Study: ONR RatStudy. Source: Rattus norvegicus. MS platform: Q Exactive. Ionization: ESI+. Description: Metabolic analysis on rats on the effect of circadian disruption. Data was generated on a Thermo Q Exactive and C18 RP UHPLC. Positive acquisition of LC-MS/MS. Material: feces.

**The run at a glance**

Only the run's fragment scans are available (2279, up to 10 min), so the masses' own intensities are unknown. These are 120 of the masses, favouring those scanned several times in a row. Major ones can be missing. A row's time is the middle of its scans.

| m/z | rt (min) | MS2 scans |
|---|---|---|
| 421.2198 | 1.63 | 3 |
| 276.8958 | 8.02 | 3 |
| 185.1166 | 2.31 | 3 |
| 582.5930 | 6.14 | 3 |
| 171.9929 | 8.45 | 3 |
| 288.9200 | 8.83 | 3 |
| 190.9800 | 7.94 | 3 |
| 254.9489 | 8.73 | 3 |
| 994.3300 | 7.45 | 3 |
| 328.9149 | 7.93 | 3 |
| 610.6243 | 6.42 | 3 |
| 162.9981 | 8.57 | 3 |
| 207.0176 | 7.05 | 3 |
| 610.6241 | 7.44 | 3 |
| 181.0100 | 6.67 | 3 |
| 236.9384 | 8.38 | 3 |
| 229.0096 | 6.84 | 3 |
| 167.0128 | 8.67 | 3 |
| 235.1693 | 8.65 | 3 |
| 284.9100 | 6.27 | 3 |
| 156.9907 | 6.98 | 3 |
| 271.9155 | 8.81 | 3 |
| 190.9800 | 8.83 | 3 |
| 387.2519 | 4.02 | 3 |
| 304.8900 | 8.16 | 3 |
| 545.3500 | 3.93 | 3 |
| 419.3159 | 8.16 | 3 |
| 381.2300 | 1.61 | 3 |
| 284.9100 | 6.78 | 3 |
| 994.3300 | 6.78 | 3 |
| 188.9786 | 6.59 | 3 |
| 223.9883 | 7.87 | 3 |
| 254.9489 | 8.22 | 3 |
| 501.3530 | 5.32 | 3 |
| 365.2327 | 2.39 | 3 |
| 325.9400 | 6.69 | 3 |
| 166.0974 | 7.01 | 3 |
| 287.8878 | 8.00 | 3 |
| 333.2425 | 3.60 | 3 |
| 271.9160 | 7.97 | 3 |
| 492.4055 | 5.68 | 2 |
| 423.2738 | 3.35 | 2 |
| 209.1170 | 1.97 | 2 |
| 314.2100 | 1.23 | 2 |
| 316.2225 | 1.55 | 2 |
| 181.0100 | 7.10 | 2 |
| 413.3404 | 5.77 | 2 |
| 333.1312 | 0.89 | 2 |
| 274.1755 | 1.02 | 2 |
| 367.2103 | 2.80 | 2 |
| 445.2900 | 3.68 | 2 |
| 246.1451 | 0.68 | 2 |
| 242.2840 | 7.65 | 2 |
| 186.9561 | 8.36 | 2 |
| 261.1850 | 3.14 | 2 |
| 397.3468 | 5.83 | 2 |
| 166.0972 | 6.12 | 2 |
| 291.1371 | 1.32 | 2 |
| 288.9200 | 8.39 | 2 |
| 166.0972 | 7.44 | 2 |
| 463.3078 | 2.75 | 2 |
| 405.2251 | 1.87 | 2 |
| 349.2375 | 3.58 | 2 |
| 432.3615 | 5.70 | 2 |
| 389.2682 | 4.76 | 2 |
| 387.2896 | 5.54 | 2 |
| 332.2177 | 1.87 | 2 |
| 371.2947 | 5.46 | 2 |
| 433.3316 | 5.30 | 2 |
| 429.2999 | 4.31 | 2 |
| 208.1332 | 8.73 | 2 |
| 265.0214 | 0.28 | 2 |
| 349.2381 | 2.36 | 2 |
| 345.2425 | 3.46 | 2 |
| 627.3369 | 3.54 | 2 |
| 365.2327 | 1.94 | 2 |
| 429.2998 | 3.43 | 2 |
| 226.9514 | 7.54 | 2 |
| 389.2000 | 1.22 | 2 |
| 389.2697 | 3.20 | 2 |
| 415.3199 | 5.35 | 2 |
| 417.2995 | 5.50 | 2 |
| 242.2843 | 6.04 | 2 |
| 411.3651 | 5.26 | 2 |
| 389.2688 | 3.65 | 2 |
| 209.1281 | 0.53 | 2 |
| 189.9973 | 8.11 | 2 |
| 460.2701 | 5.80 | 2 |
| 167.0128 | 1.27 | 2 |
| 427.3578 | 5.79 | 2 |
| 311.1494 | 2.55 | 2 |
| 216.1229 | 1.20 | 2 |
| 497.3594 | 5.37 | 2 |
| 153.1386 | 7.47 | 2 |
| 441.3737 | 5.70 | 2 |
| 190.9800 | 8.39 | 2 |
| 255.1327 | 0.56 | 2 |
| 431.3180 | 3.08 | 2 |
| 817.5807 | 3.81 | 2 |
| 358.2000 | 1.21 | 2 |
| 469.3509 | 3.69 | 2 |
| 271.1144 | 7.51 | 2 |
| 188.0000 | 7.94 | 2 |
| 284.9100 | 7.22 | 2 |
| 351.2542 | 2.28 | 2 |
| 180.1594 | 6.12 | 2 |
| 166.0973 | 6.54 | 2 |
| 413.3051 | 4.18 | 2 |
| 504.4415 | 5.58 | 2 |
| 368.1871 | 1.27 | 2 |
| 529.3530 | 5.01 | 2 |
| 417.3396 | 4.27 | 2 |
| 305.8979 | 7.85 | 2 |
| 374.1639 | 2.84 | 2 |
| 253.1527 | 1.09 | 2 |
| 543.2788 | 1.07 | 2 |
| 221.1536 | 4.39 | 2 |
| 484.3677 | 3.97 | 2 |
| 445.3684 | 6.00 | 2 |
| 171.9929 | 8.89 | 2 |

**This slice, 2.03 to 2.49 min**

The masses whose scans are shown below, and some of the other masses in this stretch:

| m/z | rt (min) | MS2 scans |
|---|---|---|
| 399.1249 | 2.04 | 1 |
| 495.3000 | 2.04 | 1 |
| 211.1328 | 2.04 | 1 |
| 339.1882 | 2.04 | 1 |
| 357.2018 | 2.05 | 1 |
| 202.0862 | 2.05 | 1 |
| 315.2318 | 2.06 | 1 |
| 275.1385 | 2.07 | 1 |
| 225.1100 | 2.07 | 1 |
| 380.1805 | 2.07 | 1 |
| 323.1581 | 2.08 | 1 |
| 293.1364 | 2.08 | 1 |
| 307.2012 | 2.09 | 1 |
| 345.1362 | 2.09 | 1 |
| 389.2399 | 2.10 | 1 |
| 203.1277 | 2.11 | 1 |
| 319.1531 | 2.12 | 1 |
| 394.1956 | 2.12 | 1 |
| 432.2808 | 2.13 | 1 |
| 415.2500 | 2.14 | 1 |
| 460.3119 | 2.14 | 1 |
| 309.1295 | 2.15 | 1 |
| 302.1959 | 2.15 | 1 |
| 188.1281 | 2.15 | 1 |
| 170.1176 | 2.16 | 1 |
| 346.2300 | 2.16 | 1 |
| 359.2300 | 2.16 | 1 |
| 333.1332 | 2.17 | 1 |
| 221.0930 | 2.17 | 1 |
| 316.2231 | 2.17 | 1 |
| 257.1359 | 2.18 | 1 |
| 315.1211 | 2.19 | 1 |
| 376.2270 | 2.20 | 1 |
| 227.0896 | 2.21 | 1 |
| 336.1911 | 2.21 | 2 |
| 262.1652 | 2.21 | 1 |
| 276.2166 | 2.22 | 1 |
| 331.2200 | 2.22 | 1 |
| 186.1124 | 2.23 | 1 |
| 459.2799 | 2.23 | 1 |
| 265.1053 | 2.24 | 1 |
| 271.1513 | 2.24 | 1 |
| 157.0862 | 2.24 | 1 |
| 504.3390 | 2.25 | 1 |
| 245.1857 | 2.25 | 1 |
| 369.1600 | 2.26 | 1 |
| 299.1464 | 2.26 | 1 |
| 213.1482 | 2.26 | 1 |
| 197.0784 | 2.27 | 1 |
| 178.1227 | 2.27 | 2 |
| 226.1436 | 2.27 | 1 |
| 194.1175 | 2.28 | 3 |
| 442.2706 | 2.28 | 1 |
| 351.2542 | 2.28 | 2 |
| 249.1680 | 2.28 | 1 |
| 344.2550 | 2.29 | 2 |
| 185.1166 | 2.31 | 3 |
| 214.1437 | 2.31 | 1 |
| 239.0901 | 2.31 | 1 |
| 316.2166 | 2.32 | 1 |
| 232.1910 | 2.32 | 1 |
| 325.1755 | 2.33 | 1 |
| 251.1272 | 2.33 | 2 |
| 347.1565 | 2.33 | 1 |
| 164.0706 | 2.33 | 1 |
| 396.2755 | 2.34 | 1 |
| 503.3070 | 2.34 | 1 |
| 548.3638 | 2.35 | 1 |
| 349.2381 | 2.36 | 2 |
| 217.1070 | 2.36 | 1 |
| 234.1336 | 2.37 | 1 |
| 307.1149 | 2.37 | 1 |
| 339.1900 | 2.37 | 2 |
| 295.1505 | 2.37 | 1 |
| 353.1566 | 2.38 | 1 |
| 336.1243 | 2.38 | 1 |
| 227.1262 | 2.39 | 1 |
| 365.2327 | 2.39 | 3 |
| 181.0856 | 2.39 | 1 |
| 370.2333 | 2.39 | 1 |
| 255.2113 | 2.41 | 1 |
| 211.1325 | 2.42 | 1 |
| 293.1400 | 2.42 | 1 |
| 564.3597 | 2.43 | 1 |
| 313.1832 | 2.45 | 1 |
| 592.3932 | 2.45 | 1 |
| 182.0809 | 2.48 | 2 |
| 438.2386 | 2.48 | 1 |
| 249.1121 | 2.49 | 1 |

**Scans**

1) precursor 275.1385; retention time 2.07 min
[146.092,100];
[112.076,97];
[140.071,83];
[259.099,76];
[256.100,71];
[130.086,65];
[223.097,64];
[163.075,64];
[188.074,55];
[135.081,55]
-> No formula scored well. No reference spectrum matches.

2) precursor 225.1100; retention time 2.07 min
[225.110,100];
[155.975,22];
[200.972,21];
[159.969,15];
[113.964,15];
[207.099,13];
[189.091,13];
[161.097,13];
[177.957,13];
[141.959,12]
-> Losses from the precursor: H2O to 207.099. No formula scored well. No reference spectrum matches.

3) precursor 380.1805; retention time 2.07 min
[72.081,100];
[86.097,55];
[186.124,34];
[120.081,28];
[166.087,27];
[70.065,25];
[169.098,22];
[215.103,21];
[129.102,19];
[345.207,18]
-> C18H26N3O6+; most likely C18H25N3O6 as [M+H]+. No structure assigned. Likely class: Polypeptides.
Peak assignments: 215.103 = C9H15N2O4+; 186.124 = C8H16N3O2+; 169.098 = C8H13N2O2+; 166.087 = C9H12NO2+; 129.102 = C6H13N2O+; 120.081 = C8H10N+; 86.097 = C5H12N+; 72.081 = C4H10N+; 70.065 = C4H8N+

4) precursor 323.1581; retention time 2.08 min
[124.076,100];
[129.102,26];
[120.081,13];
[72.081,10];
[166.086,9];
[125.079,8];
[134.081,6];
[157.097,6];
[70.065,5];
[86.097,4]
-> Small ions: 134.081 C5H12NO3+, 120.081 C8H10N+, 72.081 C4H10N+. Candidate ion formulas, none certain: C16H23N2O5+ 0.35. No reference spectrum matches.

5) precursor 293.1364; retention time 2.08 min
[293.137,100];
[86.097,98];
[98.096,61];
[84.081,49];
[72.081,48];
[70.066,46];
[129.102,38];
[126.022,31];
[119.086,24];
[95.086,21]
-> Small ions: 119.086 C9H11+, 98.096 C6H12N+, 95.086 C7H11+, 86.097 C5H12N+, 84.081 C5H10N+, 72.081 C4H10N+, 70.066 C4H8N+. Possible markers: 86.097 (leucine or isoleucine immonium), 84.081 (lysine or pipecolate immonium), 70.066 (proline immonium). Candidate ion formulas, none certain: C11H21N2O7+ 0.16. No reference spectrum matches.

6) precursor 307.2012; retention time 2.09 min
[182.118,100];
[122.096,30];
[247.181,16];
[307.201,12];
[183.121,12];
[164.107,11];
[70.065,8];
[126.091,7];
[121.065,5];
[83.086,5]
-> Tentative composition C17H27N2O3+.
Peak assignments: 307.201 = C17H27N2O3+ (precursor); 247.181 = C15H23N2O+; 182.118 = C10H16NO2+; 164.107 = C10H14NO+; 126.091 = C7H12NO+; 122.096 = C8H12N+; 121.065 = C8H9O+; 83.086 = C6H11+; 70.065 = C4H8N+

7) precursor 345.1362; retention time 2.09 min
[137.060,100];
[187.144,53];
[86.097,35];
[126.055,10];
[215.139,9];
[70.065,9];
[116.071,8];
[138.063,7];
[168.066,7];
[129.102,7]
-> Small ions: 116.071 C5H10NO2+, 86.097 C5H12N+, 70.065 C4H8N+. Possible markers: 86.097 (leucine or isoleucine immonium). No formula scored well. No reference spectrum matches.

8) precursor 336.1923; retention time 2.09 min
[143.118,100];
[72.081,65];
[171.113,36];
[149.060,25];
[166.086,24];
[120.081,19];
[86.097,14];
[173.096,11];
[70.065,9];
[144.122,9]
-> [M+H]+ of C17H25N3O4; a weak lead is Ala-Val-Phe, CC(N)C(=O)NC(C(=O)NC(Cc1ccccc1)C(=O)O)C(C)C or something close to it. Likely class: Polypeptides.
Possible structures for C17H25N3O4 [M+H]+ (probability): Ala-Val-Phe, CC(N)C(=O)NC(C(=O)NC(Cc1ccccc1)C(=O)O)C(C)C: 25%; Val-Ala-Phe, CC(NC(=O)C(N)C(C)C)C(=O)NC(Cc1ccccc1)C(=O)O: 7%; none of these: 68%
Peak assignments: 173.096 = C12H13O+; 171.113 = C8H15N2O2+; 166.086 = C9H12NO2+; 149.060 = C9H9O2+; 143.118 = C7H15N2O+; 120.081 = C8H10N+; 86.097 = C5H12N+; 72.081 = C4H10N+; 70.065 = C4H8N+

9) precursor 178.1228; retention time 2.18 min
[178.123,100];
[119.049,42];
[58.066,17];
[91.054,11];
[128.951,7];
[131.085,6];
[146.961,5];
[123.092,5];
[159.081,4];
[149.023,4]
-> [M]+ of C11H16NO; best candidate, uncertain: trimethyl(phenacyl)azanium, C[N+](C)(C)CC(=O)c1ccccc1.
Possible structures for C11H16NO [M]+ (probability): trimethyl(phenacyl)azanium, C[N+](C)(C)CC(=O)c1ccccc1: 60%; none of these: 40%
Peak assignments: 178.123 = C11H16NO+ (precursor); 131.085 = C10H11+; 119.049 = C8H7O+; 91.054 = C7H7+; 58.066 = C3H8N+

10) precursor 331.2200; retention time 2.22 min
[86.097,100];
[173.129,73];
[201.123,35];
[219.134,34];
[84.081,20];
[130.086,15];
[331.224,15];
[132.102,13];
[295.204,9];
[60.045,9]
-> C16H31N2O5+; most likely C16H30N2O5 as [M+H]+. No structure assigned. Likely class: Carboxylic acids and derivatives.
Possible structures for C16H30N2O5 [M+H]+ (probability): CCCCCCC(=O)NC(CO)C(=O)NC(C(=O)O)C(C)CC (in silico): 7%; CCCCCCC(=O)NC(CC(C)C)C(=O)NC(CO)C(=O)O (in silico): 5%; none of these: 88%
Peak assignments: 331.224 = C16H31N2O5+ (precursor); 295.204 = C16H27N2O3+; 219.134 = C9H19N2O4+; 201.123 = C9H17N2O3+; 173.129 = C8H17N2O2+; 132.102 = C6H14NO2+; 130.086 = C6H12NO2+; 86.097 = C5H12N+; 84.081 = C5H10N+; 60.045 = C2H6NO+

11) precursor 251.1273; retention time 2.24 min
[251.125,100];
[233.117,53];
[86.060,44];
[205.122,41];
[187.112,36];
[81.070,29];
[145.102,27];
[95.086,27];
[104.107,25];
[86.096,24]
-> Losses from the precursor: H2O to 233.117, CH2O2 to 205.122, CH2O2 + H2O to 187.112. Small ions: 145.102 C11H13+, 104.107 C5H14NO+, 95.086 C7H11+, 86.096 C5H12N+, 86.060 C4H8NO+, 81.070 C6H9+. Possible markers: 104.107 (choline), 86.096 (leucine or isoleucine immonium). No formula scored well. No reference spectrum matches.

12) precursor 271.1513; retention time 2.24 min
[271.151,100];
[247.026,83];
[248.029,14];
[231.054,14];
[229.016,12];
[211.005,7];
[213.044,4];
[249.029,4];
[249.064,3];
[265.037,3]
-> Composition C12H24NaO5+; not identified further. This ion alone may not settle the call. Some main peaks are unassigned, so the spectrum may be mixed.

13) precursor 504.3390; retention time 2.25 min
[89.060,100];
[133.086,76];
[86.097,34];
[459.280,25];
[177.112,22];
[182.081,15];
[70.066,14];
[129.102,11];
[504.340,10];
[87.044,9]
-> Tentative composition C22H50NO11+.
Peak assignments: 504.340 = C22H50NO11+ (precursor); 459.280 = C20H43O11+; 182.081 = C9H12NO3+; 177.112 = C8H17O4+; 133.086 = C6H13O3+; 89.060 = C4H9O2+; 87.044 = C4H7O2+

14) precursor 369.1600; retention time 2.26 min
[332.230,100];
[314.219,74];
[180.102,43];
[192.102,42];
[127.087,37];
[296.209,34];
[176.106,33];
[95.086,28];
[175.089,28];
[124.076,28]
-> Small ions: 95.086 C7H11+. No formula scored well. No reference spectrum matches.

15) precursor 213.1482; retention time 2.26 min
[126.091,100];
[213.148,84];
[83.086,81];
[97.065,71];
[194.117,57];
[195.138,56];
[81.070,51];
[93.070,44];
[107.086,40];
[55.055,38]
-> Losses from the precursor: H2O to 195.138. Small ions: 107.086 C8H11+, 93.070 C7H9+, 83.086 C6H11+, 81.070 C6H9+, 55.055 C4H7+. No formula scored well. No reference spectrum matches.

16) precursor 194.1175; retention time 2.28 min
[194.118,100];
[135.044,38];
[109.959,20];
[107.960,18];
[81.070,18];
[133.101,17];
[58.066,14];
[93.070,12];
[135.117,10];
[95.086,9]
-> C11H16NO2+; most likely C11H15NO2 as [M+H]+. No structure assigned.
Peak assignments: 194.118 = C11H16NO2+ (precursor); 135.117 = C10H15+; 135.044 = C8H7O2+; 133.101 = C10H13+; 95.086 = C7H11+; 93.070 = C7H9+; 81.070 = C6H9+; 58.066 = C3H8N+

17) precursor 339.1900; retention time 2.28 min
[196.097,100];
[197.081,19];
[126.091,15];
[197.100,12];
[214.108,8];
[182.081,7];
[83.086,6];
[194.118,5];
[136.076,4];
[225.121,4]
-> Tentative composition C17H27N2O5+. This scan alone may not settle the call.
Peak assignments: 214.108 = C10H16NO4+; 197.081 = C10H13O4+; 196.097 = C10H14NO3+; 194.118 = C11H16NO2+; 182.081 = C9H12NO3+; 136.076 = C8H10NO+; 126.091 = C7H12NO+; 83.086 = C6H11+

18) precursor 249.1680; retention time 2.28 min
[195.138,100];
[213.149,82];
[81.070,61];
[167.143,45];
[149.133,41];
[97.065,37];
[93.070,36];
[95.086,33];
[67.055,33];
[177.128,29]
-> C12H25O5+; most likely C12H24O5 as [M+H]+. No structure assigned.
Possible structures for C12H24O5 [M+H]+ (probability): O=C(O)CCCCCCCCC(O)C(O)CO (in silico): 9%; O=C(O)CCCCCCCC(O)C(O)CCO (in silico): 3%; none of these: 88%
Peak assignments: 213.149 = C12H21O3+; 195.138 = C12H19O2+; 177.128 = C12H17O+; 167.143 = C11H19O+; 149.133 = C11H17+; 97.065 = C6H9O+; 95.086 = C7H11+; 93.070 = C7H9+; 81.070 = C6H9+; 67.055 = C5H7+

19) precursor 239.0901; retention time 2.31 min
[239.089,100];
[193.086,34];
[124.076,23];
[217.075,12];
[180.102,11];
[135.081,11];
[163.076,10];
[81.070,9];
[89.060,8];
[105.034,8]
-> Losses from the precursor: CH2O2 to 193.086. Small ions: 89.060 C4H9O2+, 81.070 C6H9+. Possible markers: 89.060 (polyethylene glycol unit). No formula scored well. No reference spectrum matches.

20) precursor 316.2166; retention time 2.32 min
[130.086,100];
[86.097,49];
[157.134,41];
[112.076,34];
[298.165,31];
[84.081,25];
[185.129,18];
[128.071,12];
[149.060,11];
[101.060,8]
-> Small ions: 86.097 C5H12N+, 84.081 C5H10N+. Possible markers: 86.097 (leucine or isoleucine immonium), 84.081 (lysine or pipecolate immonium). No formula scored well. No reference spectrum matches.

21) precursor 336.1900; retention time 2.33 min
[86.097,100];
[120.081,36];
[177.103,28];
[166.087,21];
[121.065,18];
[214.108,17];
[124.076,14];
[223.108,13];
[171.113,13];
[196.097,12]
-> [M+H]+ of C17H25N3O4; a weak lead is Leu-Gly-Phe, CC(C)CC(N)C(=O)NCC(=O)NC(Cc1ccccc1)C(=O)O or something close to it.
Possible structures for C17H25N3O4 [M+H]+ (probability): Leu-Gly-Phe, CC(C)CC(N)C(=O)NCC(=O)NC(Cc1ccccc1)C(=O)O: 14%; Ile-Gly-Phe, CCC(C)C(N)C(=O)NCC(=O)NC(Cc1ccccc1)C(=O)O: 6%; Gly-Leu-Phe, CC(C)CC(NC(=O)CN)C(=O)NC(Cc1ccccc1)C(=O)O: 5%; none of these: 75%
Peak assignments: 223.108 = C11H15N2O3+; 214.108 = C10H16NO4+; 196.097 = C10H14NO3+; 177.103 = C10H13N2O+; 171.113 = C8H15N2O2+; 166.087 = C9H12NO2+; 124.076 = C7H10NO+; 121.065 = C8H9O+; 120.081 = C8H10N+; 86.097 = C5H12N+

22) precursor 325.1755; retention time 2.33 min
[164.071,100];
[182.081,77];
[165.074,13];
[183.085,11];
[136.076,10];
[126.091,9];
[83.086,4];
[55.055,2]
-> Tentative composition C16H25N2O5+. This spectrum alone may not be enough to confirm it.
Peak assignments: 182.081 = C9H12NO3+; 164.071 = C9H10NO2+; 136.076 = C8H10NO+; 126.091 = C7H12NO+; 83.086 = C6H11+

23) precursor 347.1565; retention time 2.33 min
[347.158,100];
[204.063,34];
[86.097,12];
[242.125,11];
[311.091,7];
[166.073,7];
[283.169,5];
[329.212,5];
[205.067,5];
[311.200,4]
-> Small ions: 86.097 C5H12N+. Possible markers: 86.097 (leucine or isoleucine immonium). No formula scored well. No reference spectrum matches.

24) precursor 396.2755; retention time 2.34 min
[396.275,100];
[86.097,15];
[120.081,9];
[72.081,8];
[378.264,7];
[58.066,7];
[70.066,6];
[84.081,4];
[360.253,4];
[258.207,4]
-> Composition C22H38NO5+; not identified further.
Peak assignments: 396.275 = C22H38NO5+ (precursor); 378.264 = C22H36NO4+; 360.253 = C22H34NO3+; 258.207 = C14H28NO3+; 120.081 = C8H10N+; 86.097 = C5H12N+; 84.081 = C5H10N+; 72.081 = C4H10N+; 70.066 = C4H8N+; 58.066 = C3H8N+

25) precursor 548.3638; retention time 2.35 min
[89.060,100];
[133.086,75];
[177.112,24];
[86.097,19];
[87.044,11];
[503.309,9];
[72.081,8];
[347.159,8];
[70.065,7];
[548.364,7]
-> Tentative composition C24H54NO12+.
Peak assignments: 548.364 = C24H54NO12+ (precursor); 503.309 = C22H47O12+; 177.112 = C8H17O4+; 133.086 = C6H13O3+; 89.060 = C4H9O2+; 87.044 = C4H7O2+; 86.097 = C5H12N+; 72.081 = C4H10N+; 70.065 = C4H8N+

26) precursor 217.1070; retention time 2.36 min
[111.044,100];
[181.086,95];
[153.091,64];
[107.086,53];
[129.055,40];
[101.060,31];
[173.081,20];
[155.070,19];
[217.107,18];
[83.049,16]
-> C10H17O5+; most likely C10H16O5 as [M+H]+. No structure assigned.
Peak assignments: 217.107 = C10H17O5+ (precursor); 181.086 = C10H13O3+; 173.081 = C8H13O4+; 155.070 = C8H11O3+; 153.091 = C9H13O2+; 129.055 = C6H9O3+; 111.044 = C6H7O2+; 107.086 = C8H11+; 101.060 = C5H9O2+; 83.049 = C5H7O+

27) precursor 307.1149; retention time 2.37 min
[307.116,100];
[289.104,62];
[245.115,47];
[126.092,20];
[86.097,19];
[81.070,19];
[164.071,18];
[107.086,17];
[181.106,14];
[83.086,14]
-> Losses from the precursor: H2O to 289.104. Small ions: 107.086 C8H11+, 86.097 C5H12N+, 83.086 C6H11+, 81.070 C6H9+. Possible markers: 86.097 (leucine or isoleucine immonium). No formula scored well. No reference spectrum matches.

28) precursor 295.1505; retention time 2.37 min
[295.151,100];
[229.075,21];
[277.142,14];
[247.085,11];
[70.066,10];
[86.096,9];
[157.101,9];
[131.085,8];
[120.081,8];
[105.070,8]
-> Tentative composition C11H23N2O7+. This spectrum alone may not be enough to confirm it.
Peak assignments: 295.151 = C11H23N2O7+ (precursor); 131.085 = C10H11+; 120.081 = C8H10N+; 105.070 = C8H9+; 86.096 = C5H12N+; 70.066 = C4H8N+

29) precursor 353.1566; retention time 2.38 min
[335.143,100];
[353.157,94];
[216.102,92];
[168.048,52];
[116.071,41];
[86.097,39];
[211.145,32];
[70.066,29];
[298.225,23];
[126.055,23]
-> Small ions: 116.071 C5H10NO2+, 86.097 C5H12N+, 70.066 C4H8N+. Possible markers: 86.097 (leucine or isoleucine immonium), 70.066 (proline immonium). No formula scored well. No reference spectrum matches.

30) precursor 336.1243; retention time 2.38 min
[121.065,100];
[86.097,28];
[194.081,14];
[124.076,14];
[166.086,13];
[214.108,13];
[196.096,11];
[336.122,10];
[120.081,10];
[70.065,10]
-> Small ions: 120.081 C8H10N+, 86.097 C5H12N+, 70.065 C4H8N+. Possible markers: 86.097 (leucine or isoleucine immonium). No formula scored well. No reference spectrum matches.

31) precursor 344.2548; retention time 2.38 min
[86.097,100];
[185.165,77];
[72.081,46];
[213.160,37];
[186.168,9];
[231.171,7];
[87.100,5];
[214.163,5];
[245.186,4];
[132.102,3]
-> C17H34N3O4+; most likely C17H33N3O4 as [M+H]+. No structure assigned. Likely class: Polypeptides.
Possible structures for C17H33N3O4 [M+H]+ (probability): Val-Ile-Ile, CCC(C)C(NC(=O)C(NC(=O)C(N)C(C)C)C(C)CC)C(=O)O: 6%; Val-Ile-Leu, CCC(C)C(NC(=O)C(N)C(C)C)C(=O)NC(CC(C)C)C(=O)O: 4%; Val-Leu-Ile, CCC(C)C(NC(=O)C(CC(C)C)NC(=O)C(N)C(C)C)C(=O)O: 3%; none of these: 87%
Peak assignments: 231.171 = C11H23N2O3+; 213.160 = C11H21N2O2+; 185.165 = C10H21N2O+; 86.097 = C5H12N+; 72.081 = C4H10N+

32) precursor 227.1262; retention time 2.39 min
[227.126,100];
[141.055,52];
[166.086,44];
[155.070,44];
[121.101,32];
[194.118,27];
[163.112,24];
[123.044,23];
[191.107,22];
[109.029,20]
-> No formula scored well. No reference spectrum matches.

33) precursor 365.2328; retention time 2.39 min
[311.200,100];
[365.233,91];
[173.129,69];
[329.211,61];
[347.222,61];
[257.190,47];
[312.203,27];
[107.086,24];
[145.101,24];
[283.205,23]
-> Losses from the precursor: H2O to 347.222, 2 H2O to 329.211, 3 H2O to 311.200. Small ions: 145.101 C11H13+, 107.086 C8H11+. No formula scored well. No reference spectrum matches.

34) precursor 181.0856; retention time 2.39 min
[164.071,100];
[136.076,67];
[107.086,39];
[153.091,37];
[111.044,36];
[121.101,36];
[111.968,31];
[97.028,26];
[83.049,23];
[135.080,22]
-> Tentative composition C10H13O3+.
Peak assignments: 153.091 = C9H13O2+; 135.080 = C9H11O+; 111.044 = C6H7O2+; 107.086 = C8H11+; 97.028 = C5H5O2+; 83.049 = C5H7O+

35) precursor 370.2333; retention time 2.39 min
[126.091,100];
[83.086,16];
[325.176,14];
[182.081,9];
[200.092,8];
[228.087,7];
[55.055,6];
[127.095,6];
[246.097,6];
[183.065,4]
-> Losses from the precursor: C2H7N to 325.176. Small ions: 83.086 C6H11+, 55.055 C4H7+. Candidate ion formulas, none certain: C18H32N3O5+ 0.22. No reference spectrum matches.

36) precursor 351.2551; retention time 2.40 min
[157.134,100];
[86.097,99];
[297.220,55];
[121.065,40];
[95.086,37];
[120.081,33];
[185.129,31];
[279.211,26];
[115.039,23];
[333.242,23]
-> Small ions: 120.081 C8H10N+, 115.039 C5H7O3+, 95.086 C7H11+, 86.097 C5H12N+. Possible markers: 120.081 (phenylalanine immonium), 86.097 (leucine or isoleucine immonium). No formula scored well. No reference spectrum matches.

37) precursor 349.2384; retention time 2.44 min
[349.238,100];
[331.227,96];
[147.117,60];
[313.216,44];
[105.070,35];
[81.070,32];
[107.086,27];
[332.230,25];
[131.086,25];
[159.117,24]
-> Losses from the precursor: H2O to 331.227, 2 H2O to 313.216. Small ions: 159.117 C12H15+, 147.117 C11H15+, 131.086 C10H11+, 107.086 C8H11+, 105.070 C8H9+, 81.070 C6H9+. No formula scored well. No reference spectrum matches.

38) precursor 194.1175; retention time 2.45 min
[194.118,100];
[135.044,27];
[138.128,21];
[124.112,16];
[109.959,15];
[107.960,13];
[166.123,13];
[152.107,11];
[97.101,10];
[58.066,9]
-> C11H16NO2+; most likely C11H15NO2 as [M+H]+. No structure assigned.
Peak assignments: 194.118 = C11H16NO2+ (precursor); 166.123 = C10H16NO+; 152.107 = C9H14NO+; 138.128 = C9H16N+; 135.044 = C8H7O2+; 124.112 = C8H14N+; 97.101 = C7H13+; 58.066 = C3H8N+

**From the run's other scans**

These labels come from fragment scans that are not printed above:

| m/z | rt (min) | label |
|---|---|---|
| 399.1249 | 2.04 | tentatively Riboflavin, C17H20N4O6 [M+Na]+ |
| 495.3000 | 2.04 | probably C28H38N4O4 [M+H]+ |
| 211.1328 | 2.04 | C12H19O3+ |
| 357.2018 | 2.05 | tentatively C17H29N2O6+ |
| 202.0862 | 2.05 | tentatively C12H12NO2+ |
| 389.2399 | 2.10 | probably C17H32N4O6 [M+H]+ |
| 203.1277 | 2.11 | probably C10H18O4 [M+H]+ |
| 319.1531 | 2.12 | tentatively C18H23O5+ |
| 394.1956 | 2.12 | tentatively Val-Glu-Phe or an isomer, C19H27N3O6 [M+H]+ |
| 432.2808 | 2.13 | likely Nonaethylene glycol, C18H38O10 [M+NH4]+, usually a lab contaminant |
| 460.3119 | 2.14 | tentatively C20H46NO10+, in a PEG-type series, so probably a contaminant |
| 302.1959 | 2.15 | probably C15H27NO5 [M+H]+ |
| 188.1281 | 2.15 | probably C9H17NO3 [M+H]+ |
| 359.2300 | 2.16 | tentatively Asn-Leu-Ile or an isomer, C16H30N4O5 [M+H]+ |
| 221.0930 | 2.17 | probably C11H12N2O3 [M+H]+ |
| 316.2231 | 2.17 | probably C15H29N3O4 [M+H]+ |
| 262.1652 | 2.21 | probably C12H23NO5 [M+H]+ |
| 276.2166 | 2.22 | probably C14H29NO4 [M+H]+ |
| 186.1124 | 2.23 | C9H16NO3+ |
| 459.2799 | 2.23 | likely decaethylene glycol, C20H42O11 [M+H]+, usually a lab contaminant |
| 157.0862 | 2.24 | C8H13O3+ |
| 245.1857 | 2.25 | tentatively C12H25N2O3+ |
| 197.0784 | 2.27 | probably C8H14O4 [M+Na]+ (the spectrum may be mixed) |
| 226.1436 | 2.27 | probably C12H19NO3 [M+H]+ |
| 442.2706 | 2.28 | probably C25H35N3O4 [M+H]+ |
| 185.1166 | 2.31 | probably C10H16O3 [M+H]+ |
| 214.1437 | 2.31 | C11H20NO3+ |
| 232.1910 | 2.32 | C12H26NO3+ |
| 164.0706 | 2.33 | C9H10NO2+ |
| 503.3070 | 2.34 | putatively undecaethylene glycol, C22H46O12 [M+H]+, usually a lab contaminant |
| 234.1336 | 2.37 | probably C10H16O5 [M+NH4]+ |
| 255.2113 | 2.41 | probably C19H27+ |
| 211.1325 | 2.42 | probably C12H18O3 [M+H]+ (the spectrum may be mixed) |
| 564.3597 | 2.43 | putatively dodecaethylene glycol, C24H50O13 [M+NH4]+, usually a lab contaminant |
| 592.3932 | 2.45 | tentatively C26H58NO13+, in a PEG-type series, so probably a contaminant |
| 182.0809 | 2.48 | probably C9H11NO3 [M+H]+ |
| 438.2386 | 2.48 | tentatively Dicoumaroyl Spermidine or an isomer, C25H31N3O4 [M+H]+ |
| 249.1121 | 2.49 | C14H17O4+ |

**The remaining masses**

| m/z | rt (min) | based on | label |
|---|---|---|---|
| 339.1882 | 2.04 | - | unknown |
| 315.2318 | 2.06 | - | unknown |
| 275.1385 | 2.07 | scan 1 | unknown |
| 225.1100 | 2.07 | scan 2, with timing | probably [M+Na]+ of the molecule that gives 203.1277 (C10H18O4) |
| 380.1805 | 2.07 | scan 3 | probably C18H25N3O6 [M+H]+ |
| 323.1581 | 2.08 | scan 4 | unknown |
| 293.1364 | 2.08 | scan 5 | unknown |
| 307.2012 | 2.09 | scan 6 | tentatively C17H27N2O3+ |
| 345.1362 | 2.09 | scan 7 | unknown |
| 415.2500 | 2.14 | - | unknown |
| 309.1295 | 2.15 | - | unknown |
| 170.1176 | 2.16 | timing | probably [M+H-H2O]+ of the molecule that gives 188.1281 (C9H17NO3) |
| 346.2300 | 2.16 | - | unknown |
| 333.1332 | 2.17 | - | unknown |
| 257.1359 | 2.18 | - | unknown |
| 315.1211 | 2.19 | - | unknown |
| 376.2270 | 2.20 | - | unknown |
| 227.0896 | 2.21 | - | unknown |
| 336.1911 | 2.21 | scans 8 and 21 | tentatively Ala-Val-Phe or an isomer, C17H25N3O4 [M+H]+ |
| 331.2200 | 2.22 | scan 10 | probably C16H30N2O5 [M+H]+ |
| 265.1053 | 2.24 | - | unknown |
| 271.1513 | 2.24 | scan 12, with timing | probably [M+Na]+ of the molecule that gives 249.1680 (C12H24O5) |
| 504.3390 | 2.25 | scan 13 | tentatively C22H50NO11+, in a PEG-type series, so probably a contaminant |
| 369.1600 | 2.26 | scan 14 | unknown |
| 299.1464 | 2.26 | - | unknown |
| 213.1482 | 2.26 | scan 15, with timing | probably [M+H-2H2O]+ of the molecule that gives 249.1680 (C12H24O5) |
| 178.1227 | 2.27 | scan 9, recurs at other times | tentatively trimethyl(phenacyl)azanium, C11H16NO [M]+ (perhaps background, or a peak's tail) |
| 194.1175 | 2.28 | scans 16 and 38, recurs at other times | probably C11H15NO2 [M+H]+ (perhaps background, or a peak's tail) |
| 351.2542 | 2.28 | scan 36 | unknown |
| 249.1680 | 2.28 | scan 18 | probably C12H24O5 [M+H]+ |
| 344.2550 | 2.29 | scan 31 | probably C17H33N3O4 [M+H]+ |
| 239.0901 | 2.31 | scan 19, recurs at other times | unknown (perhaps background, or a peak's tail) |
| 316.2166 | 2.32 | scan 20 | unknown |
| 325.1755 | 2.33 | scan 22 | tentatively C16H25N2O5+ |
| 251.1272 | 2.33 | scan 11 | unknown |
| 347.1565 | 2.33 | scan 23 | unknown |
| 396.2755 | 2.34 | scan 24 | C22H38NO5+ |
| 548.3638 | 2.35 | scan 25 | tentatively C24H54NO12+, in a PEG-type series, so probably a contaminant |
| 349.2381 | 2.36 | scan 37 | unknown |
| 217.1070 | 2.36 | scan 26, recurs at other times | probably C10H16O5 [M+H]+ (perhaps background, or a peak's tail) |
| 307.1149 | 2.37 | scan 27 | unknown |
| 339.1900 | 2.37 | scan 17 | tentatively C17H27N2O5+ |
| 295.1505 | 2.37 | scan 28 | tentatively C11H23N2O7+ |
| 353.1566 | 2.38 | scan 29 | unknown |
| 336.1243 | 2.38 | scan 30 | unknown |
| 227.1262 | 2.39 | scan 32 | unknown |
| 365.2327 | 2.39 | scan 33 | unknown |
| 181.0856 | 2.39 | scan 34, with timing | probably [M+H-2H2O]+ of the molecule that gives 234.1336 (C10H16O5) |
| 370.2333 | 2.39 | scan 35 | unknown |
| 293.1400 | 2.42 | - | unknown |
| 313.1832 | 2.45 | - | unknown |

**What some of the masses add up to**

- At 2.11 min, 2 masses probably come from one molecule, C10H18O4: 203.1277 [M+H]+ and 225.1100 [M+Na]+.
- At 2.15 min, 2 masses probably come from one molecule, C9H17NO3: 188.1281 [M+H]+ and 170.1176 [M+H-H2O]+.
- At 2.28 min, 3 masses probably come from one molecule, C12H24O5: 249.1680 [M+H]+, 271.1513 [M+Na]+ and 213.1482 [M+H-2H2O]+.
- At 2.37 min, 2 masses probably come from one molecule, C10H16O5: 234.1336 [M+NH4]+ and 181.0856 [M+H-2H2O]+.